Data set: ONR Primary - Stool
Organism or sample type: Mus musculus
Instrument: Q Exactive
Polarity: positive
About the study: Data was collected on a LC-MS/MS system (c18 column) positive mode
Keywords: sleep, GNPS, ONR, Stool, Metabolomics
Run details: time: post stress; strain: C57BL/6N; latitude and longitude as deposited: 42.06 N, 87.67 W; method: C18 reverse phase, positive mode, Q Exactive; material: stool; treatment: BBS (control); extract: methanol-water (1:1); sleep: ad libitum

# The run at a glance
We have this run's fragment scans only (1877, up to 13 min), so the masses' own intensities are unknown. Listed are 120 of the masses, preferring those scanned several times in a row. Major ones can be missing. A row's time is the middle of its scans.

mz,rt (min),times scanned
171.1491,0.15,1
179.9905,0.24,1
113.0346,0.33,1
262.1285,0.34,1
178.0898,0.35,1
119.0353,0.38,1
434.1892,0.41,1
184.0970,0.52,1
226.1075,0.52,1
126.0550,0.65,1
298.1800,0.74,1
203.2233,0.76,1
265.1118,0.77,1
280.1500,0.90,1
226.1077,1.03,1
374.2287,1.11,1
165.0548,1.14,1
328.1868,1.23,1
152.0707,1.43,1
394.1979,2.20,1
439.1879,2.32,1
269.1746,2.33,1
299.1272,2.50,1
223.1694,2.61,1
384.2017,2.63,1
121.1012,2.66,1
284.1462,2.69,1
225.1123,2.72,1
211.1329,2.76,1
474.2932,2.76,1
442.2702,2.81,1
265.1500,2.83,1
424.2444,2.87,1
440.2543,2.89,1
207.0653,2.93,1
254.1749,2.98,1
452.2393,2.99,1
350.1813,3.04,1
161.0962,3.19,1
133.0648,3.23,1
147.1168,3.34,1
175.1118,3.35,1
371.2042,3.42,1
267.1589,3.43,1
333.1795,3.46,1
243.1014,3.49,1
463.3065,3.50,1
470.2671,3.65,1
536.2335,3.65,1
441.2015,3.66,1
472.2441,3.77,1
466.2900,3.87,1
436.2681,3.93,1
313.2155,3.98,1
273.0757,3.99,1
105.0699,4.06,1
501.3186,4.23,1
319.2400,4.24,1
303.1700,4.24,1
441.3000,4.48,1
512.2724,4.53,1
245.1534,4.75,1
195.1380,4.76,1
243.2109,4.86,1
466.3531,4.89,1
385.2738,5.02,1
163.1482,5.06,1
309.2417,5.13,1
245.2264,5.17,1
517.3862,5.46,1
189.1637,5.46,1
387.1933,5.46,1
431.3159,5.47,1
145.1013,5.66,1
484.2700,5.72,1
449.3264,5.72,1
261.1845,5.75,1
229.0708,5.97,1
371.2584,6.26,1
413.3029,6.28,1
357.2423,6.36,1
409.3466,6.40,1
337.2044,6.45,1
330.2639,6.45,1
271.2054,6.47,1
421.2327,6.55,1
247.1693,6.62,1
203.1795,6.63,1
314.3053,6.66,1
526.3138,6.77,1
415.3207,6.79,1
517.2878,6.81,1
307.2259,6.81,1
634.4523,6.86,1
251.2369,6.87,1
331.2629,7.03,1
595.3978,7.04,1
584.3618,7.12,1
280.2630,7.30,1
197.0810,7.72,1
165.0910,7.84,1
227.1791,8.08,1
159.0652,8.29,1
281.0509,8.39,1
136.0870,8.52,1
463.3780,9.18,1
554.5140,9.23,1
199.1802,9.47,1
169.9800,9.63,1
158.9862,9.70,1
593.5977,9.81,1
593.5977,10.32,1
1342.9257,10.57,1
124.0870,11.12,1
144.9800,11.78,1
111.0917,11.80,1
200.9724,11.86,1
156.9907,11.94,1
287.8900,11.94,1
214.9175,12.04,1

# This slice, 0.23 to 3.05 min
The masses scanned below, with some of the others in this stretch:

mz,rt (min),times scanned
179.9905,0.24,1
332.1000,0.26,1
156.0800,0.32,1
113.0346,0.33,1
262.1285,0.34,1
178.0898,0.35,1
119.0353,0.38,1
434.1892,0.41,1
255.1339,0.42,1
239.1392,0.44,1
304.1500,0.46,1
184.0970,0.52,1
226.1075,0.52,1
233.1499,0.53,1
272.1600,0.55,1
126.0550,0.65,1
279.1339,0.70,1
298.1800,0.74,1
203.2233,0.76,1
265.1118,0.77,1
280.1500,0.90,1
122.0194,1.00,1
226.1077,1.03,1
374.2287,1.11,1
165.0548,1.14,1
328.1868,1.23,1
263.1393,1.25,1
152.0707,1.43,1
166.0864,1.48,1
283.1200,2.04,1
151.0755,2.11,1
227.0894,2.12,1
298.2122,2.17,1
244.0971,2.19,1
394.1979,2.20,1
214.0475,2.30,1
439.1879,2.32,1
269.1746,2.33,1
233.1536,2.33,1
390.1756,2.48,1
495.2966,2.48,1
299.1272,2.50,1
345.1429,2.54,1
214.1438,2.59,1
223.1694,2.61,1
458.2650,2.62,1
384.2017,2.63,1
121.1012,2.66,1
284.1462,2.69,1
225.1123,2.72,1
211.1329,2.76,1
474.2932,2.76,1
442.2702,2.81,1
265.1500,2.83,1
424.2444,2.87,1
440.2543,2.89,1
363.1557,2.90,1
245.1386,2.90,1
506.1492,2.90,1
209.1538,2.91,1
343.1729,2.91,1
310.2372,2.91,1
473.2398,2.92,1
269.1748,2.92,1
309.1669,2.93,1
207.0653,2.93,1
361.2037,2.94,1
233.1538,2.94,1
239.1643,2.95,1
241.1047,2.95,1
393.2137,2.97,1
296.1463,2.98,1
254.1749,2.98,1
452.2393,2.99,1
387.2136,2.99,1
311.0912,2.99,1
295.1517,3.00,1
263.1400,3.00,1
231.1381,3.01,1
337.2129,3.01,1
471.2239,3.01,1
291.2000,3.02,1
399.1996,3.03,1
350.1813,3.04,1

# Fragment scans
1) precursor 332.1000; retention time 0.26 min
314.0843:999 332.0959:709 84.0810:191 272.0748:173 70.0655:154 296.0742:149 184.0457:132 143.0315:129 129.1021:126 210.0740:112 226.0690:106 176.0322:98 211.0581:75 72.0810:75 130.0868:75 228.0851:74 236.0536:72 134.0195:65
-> Low-mass fragments fit 130.0868 C6H12NO2+, 129.1021 C6H13N2O+, 84.0810 C5H10N+, 72.0810 C4H10N+, 70.0655 C4H8N+. No confident formula. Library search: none.

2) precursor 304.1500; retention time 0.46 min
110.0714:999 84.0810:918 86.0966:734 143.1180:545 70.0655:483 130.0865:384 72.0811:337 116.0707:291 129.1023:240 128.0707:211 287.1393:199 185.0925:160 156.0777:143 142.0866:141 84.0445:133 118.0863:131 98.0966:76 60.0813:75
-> C12H22N3O6+; most likely C12H21N3O6 as [M+H]+. No structure assigned.

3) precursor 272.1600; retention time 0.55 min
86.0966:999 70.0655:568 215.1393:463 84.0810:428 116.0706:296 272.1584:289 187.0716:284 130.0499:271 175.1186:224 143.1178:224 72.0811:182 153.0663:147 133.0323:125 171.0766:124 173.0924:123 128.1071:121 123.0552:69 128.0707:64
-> Assigned ions: 86.0966 C5H12N+, 70.0655 C4H8N+. Best ion formula, uncertain: C12H22N3O4+.

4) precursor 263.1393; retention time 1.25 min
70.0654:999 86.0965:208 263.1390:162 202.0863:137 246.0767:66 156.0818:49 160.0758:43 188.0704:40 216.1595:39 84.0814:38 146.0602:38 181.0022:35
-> C14H19N2O3+; most likely C14H18N2O3 as [M+H]+. No structure assigned.
Candidates for C14H18N2O3 [M+H]+, with the chance of each: Prolylyphenylalanine, O=C(O)C(Cc1ccccc1)NC(=O)C1CCCN1 39%; other 61%

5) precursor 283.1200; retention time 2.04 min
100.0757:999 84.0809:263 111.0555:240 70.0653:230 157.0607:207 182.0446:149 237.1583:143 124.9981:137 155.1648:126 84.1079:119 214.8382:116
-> Low-mass fragments fit 111.0555 C5H7N2O+, 100.0757 C5H10NO+, 84.0809 C5H10N+, 70.0653 C4H8N+. No confident formula. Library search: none.

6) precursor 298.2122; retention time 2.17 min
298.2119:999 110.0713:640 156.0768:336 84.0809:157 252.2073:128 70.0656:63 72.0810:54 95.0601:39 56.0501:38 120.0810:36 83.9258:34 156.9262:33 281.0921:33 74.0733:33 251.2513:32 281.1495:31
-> The ion is C15H28N3O3+.

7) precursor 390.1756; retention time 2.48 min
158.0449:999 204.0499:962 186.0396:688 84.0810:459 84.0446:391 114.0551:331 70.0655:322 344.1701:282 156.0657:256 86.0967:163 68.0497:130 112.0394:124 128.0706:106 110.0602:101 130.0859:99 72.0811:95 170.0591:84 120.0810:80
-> Fragments: 204.0499 C7H10NO6+, 186.0396 C7H8NO5+, 158.0449 C6H8NO4+, 114.0551 C5H8NO2+, 84.0810 C5H10N+, 84.0446 C4H6NO+. Best ion formula, uncertain: C17H28NO9+.

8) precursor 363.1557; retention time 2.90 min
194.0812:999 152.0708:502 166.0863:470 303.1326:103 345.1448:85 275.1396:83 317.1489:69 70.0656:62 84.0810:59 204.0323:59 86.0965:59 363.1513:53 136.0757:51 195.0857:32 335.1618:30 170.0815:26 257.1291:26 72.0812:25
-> Fragments: 194.0812 C10H12NO3+, 166.0863 C9H12NO2+, 152.0708 C8H10NO2+. Best ion formula, uncertain: C18H23N2O6+.

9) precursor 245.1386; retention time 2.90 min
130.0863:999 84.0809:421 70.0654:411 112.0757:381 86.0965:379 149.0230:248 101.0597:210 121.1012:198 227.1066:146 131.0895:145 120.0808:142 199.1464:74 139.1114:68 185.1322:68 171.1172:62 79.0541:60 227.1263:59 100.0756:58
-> Low-mass fragments fit 112.0757 C6H10NO+, 101.0597 C5H9O2+, 86.0965 C5H12N+, 84.0809 C5H10N+, 70.0654 C4H8N+. No confident formula. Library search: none.

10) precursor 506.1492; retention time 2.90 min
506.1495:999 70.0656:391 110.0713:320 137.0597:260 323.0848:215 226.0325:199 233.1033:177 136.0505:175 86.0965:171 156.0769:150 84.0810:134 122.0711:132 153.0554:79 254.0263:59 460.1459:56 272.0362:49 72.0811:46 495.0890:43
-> Low-mass fragments fit 156.0769 C6H10N3O2+, 110.0713 C5H8N3+, 86.0965 C5H12N+, 84.0810 C5H10N+, 70.0656 C4H8N+. No confident formula. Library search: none.

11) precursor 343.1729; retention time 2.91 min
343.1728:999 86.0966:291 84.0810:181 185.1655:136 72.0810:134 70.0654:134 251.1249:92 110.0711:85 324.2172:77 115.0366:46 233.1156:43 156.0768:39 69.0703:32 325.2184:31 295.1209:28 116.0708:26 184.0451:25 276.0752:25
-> Low-mass fragments fit 110.0711 C5H8N3+, 86.0966 C5H12N+, 84.0810 C5H10N+, 72.0810 C4H10N+, 70.0654 C4H8N+. No confident formula. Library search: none.

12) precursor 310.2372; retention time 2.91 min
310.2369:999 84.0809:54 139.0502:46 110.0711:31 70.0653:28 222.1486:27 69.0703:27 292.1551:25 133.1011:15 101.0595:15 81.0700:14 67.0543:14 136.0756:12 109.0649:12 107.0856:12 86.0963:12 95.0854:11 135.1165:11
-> Fragments: 222.1486 C13H20NO2+, 84.0809 C5H10N+, 70.0653 C4H8N+. Best ion formula, uncertain: C18H32NO3+.

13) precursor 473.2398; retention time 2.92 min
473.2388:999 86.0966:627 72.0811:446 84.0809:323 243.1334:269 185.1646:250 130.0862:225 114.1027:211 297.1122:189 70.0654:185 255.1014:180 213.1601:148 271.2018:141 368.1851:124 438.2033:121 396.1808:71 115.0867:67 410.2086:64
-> Precursor loses H2O + NH3 to 438.2033. C24H33N4O6+; most likely C24H32N4O6 as [M+H]+. No structure assigned. This scan alone may not settle the call.

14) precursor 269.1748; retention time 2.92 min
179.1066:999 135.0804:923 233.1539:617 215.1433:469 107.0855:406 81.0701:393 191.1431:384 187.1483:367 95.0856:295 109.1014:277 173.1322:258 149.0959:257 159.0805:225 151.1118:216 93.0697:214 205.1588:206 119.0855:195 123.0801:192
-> Precursor loses 2 H2O to 233.1539, 3 H2O to 215.1433, CH2O2 + H2O to 205.1588. Low-mass fragments fit 135.0804 C9H11O+, 109.1014 C8H13+, 107.0855 C8H11+, 95.0856 C7H11+, 81.0701 C6H9+. No confident formula. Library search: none.

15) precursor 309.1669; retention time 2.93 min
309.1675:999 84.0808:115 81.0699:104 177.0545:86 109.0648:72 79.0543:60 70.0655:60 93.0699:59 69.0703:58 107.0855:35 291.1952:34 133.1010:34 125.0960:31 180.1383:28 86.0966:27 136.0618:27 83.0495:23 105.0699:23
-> Low-mass fragments fit 109.0648 C7H9O+, 84.0808 C5H10N+, 81.0699 C6H9+, 79.0543 C6H7+, 70.0655 C4H8N+. Ranked ion formulas (unconfirmed): C13H21N6O3+ 0.81. Top candidate: [M+H]+ of C13H20N6O3. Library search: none.

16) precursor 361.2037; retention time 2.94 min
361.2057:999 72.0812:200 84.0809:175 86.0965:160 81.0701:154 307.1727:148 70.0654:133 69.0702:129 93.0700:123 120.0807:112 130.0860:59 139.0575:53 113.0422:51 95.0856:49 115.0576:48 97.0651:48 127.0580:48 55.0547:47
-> Precursor loses 3 H2O to 307.1727. Low-mass fragments fit 86.0965 C5H12N+, 84.0809 C5H10N+, 81.0701 C6H9+, 72.0812 C4H10N+, 70.0654 C4H8N+. No confident formula. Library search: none.

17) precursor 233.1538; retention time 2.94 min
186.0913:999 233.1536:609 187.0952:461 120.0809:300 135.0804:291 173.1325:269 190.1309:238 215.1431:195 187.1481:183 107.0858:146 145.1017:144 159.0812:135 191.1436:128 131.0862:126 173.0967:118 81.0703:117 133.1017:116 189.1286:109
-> Precursor loses H2O to 215.1431, C2H2O to 191.1436, CH2O2 to 187.1481, C2H4O2 to 173.1325. Low-mass fragments fit 173.1325 C13H17+, 145.1017 C11H13+, 135.0804 C9H11O+, 131.0862 C10H11+, 107.0858 C8H11+. No confident formula. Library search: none.

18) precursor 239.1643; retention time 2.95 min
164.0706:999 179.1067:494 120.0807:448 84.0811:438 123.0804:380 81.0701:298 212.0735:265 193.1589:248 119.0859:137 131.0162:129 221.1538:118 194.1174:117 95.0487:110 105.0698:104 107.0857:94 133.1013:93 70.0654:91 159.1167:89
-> Precursor loses H2O to 221.1538, CH2O2 to 193.1589. Low-mass fragments fit 123.0804 C8H11O+, 119.0859 C9H11+, 107.0857 C8H11+, 105.0698 C8H9+, 81.0701 C6H9+. No confident formula. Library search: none.

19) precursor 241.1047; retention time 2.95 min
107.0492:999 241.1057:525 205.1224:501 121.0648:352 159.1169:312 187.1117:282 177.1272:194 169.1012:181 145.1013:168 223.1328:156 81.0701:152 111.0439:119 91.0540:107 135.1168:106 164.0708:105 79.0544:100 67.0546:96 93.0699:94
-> Best ion formula, uncertain: C10H18NaO5+. Another ion of the same compound would help confirm this.

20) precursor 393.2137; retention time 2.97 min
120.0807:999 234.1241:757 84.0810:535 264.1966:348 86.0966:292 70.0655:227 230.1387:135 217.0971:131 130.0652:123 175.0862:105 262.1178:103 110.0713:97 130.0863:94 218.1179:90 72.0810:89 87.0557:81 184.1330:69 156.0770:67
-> C19H29N4O5+; most likely C19H28N4O5 as [M+H]+. No structure assigned. Likely class: Polypeptides. This scan alone may not settle the call.

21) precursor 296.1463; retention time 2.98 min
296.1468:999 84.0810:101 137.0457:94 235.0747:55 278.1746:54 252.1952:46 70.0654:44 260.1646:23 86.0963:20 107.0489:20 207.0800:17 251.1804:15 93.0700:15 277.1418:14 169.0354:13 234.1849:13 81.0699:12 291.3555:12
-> Best ion formula, uncertain: C19H22NS+. This scan alone may not settle the call.

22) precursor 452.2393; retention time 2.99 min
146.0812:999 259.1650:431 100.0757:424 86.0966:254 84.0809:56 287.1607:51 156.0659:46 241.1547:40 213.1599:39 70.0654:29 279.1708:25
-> C22H34N3O7+; most likely C22H33N3O7 as [M+H]+. No structure assigned. Likely class: Carboxylic acids and derivatives.

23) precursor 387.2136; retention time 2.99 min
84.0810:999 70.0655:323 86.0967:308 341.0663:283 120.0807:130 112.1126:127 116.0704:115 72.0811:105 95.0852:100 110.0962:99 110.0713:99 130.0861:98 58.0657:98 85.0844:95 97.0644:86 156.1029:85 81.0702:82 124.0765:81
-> Low-mass fragments fit 120.0807 C8H10N+, 112.1126 C7H14N+, 86.0967 C5H12N+, 84.0810 C5H10N+, 70.0655 C4H8N+. Ranked ion formulas (unconfirmed): C19H27N6O3+ 0.15. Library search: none.

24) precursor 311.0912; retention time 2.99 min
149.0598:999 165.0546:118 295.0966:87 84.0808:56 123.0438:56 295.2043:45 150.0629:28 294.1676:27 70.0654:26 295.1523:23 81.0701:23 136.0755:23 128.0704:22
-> Peaks explained: 165.0546 C9H9O3+, 149.0598 C9H9O2+, 123.0438 C7H7O2+. Best ion formula, uncertain: C18H15O5+.

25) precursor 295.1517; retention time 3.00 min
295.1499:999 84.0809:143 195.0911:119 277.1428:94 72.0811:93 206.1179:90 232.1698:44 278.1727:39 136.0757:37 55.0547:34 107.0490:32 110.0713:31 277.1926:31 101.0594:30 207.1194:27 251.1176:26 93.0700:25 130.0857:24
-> Low-mass fragments fit 136.0757 C8H10NO+, 110.0713 C5H8N3+, 84.0809 C5H10N+, 72.0811 C4H10N+, 55.0547 C4H7+. No confident formula. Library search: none.

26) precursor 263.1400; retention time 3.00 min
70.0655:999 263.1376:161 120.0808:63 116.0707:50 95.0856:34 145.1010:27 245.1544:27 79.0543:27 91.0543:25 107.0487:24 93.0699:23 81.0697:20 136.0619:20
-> Likely Prolylyphenylalanine, O=C(O)C(Cc1ccccc1)NC(=O)C1CCCN1 or a close isomer (C14H18N2O3, [M+H]+). Likely class: Carboxylic acids and derivatives.

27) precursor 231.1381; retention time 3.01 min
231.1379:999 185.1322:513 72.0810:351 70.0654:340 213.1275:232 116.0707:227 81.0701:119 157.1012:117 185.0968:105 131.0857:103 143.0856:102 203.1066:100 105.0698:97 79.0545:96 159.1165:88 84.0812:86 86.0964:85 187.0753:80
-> Precursor loses H2O to 213.1275, C2H4 to 203.1066, CH2O2 to 185.1322, C2H6O to 185.0968. Low-mass fragments fit 157.1012 C12H13+, 131.0857 C10H11+, 81.0701 C6H9+, 72.0810 C4H10N+, 70.0654 C4H8N+. No confident formula. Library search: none.

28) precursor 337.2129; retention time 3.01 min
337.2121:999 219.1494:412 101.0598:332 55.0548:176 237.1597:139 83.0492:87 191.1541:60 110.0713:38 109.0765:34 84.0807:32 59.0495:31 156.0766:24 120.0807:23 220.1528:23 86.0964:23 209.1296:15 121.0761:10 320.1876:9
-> Precursor loses C6H10O4 to 191.1541. Best ion formula, uncertain: C18H29N2O4+. This scan alone may not settle the call.

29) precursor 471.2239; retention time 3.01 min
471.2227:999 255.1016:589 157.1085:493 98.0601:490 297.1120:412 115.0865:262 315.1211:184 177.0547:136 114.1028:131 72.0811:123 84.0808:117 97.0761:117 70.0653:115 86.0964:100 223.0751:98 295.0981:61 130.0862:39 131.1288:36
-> Low-mass fragments fit 157.1085 C6H13N4O+, 115.0865 C5H11N2O+, 114.1028 C5H12N3+, 98.0601 C5H8NO+, 72.0811 C4H10N+. Ranked ion formulas (unconfirmed): C24H31N4O6+ 0.25. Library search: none.

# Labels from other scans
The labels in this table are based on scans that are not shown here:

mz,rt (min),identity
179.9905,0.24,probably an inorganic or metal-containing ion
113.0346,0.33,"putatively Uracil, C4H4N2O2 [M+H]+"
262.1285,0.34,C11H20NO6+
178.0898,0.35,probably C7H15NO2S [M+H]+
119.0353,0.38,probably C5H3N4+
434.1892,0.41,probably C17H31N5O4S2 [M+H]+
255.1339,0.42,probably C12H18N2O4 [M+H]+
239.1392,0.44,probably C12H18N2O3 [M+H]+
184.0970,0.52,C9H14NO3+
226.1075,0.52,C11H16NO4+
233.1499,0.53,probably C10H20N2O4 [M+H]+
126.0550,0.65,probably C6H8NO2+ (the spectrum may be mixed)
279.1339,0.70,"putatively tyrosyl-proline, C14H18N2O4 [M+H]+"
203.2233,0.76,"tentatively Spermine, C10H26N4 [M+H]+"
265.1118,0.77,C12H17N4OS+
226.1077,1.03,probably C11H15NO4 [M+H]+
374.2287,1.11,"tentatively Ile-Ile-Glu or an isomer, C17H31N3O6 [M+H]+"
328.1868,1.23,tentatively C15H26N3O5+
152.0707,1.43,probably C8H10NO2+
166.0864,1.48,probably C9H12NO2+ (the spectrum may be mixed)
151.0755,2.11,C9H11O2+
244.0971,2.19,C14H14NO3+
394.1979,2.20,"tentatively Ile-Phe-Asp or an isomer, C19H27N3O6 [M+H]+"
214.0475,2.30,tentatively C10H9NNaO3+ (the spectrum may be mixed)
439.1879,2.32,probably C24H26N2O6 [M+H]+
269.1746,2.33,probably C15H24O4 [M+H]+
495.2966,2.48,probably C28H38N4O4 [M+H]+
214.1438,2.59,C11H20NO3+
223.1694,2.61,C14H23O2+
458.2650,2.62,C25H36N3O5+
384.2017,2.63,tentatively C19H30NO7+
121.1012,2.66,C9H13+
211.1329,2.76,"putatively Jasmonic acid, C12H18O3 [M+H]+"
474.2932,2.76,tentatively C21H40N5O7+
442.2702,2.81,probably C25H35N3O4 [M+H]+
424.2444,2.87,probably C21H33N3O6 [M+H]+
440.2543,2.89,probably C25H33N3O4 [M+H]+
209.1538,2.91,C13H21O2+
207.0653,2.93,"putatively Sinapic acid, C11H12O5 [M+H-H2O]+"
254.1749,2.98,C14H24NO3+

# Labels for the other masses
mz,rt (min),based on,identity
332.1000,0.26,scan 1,unlabelled
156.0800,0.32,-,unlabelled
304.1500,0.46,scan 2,probably C12H21N3O6 [M+H]+
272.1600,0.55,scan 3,tentatively C12H22N3O4+
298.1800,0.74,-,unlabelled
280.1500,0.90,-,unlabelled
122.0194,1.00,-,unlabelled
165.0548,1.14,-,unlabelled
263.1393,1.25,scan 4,probably C14H18N2O3 [M+H]+
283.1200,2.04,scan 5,unlabelled
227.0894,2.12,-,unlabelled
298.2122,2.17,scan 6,C15H28N3O3+
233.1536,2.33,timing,probably [M+H-2H2O]+ of the molecule that gives 269.1746 (C15H24O4)
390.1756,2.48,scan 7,tentatively C17H28NO9+
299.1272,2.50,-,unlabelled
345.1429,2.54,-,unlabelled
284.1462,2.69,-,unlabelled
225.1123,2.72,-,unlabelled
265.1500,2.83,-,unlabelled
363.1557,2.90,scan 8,tentatively C18H23N2O6+
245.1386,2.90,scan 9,unlabelled
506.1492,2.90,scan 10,unlabelled
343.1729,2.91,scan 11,unlabelled
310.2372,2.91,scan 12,tentatively C18H32NO3+
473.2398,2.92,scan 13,probably C24H32N4O6 [M+H]+
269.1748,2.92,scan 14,unlabelled
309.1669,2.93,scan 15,unlabelled
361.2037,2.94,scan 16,unlabelled
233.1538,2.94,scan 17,unlabelled
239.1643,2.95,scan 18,unlabelled
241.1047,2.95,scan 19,tentatively C10H18NaO5+
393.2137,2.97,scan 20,probably C19H28N4O5 [M+H]+
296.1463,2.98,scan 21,tentatively C19H22NS+
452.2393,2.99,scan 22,probably C22H33N3O7 [M+H]+
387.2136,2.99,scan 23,unlabelled
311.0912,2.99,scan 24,tentatively C18H15O5+
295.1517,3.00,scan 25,unlabelled
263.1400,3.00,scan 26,"likely Prolylyphenylalanine or an isomer, C14H18N2O3 [M+H]+"
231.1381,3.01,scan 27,unlabelled
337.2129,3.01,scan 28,tentatively C18H29N2O4+
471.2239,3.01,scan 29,unlabelled
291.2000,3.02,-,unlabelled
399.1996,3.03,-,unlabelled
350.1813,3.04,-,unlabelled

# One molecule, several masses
- At 2.33 min, 2 masses probably come from one molecule, C15H24O4: 269.1746 [M+H]+ and 233.1536 [M+H-2H2O]+.